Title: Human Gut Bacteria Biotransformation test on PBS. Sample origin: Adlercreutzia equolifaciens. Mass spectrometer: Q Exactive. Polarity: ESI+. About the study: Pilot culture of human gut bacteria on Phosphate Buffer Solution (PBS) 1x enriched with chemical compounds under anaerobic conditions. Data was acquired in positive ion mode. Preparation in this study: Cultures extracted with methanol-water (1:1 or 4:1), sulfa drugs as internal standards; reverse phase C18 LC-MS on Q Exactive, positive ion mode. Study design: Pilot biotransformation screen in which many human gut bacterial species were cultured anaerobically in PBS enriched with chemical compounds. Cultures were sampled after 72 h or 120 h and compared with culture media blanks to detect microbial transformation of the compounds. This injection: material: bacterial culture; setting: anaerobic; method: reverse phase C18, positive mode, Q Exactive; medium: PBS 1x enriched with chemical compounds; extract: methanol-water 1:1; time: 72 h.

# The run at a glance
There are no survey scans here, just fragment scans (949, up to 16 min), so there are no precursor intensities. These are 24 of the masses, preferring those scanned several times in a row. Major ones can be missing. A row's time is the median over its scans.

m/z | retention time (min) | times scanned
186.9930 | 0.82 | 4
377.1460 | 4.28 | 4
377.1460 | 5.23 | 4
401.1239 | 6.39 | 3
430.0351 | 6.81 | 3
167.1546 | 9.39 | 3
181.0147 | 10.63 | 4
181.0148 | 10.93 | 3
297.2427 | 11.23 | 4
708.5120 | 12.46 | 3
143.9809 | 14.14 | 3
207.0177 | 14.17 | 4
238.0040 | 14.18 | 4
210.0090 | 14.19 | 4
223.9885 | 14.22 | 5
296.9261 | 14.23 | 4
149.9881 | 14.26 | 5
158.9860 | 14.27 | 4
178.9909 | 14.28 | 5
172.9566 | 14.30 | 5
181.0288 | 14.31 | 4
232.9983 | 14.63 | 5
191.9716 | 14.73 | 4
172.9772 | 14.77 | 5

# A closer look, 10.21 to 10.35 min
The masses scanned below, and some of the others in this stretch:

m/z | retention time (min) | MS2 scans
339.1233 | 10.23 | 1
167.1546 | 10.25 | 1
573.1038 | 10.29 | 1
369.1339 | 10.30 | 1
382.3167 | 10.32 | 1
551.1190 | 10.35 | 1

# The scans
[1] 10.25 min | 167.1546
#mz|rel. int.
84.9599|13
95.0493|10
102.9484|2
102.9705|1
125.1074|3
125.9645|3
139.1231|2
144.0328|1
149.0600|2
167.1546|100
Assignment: Tentative composition C10H19N2+. This spectrum alone may not be enough to confirm it.

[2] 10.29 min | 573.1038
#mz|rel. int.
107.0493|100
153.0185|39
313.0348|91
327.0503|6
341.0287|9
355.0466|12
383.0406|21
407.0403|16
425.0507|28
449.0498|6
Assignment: Likely formula C30H20O12 ([M+H]+, ion C30H21O12+).
Peak assignments:
  449.0498 C23H13O10+ (C7H8O2 lost)
  425.0507 C21H13O10+ (C9H8O2 lost)
  407.0403 C21H11O9+ (C9H10O3 lost)
  383.0406 C19H11O9+ (C11H10O3 lost)
  341.0287 C17H9O8+
  327.0503 C17H11O7+
  313.0348 C16H9O7+
  153.0185 C7H5O4+
  107.0493 C7H7O+

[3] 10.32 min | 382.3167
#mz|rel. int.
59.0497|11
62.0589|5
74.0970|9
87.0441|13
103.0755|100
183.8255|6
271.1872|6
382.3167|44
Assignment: Tentative composition C19H44NO6+.
Peak assignments:
  382.3167 C19H44NO6+ (precursor)
  103.0755 C5H11O2+
  87.0441 C4H7O2+
  59.0497 C3H7O+
Chance of each structure for C19H40O6 [M+NH4]+:
  0.40 CCCCCCCCOCCOCCOCCOCCOCCOC
  0.60 none of these

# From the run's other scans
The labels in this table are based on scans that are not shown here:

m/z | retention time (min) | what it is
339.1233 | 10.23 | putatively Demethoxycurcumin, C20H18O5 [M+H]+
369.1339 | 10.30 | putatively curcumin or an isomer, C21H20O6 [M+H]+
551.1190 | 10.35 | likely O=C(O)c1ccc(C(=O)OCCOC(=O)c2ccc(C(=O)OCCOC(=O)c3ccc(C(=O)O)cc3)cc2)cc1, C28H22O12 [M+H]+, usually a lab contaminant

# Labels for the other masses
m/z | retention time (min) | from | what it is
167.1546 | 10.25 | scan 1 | tentatively C10H19N2+
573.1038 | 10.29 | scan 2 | probably C30H20O12 [M+H]+
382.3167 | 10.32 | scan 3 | tentatively C19H44NO6+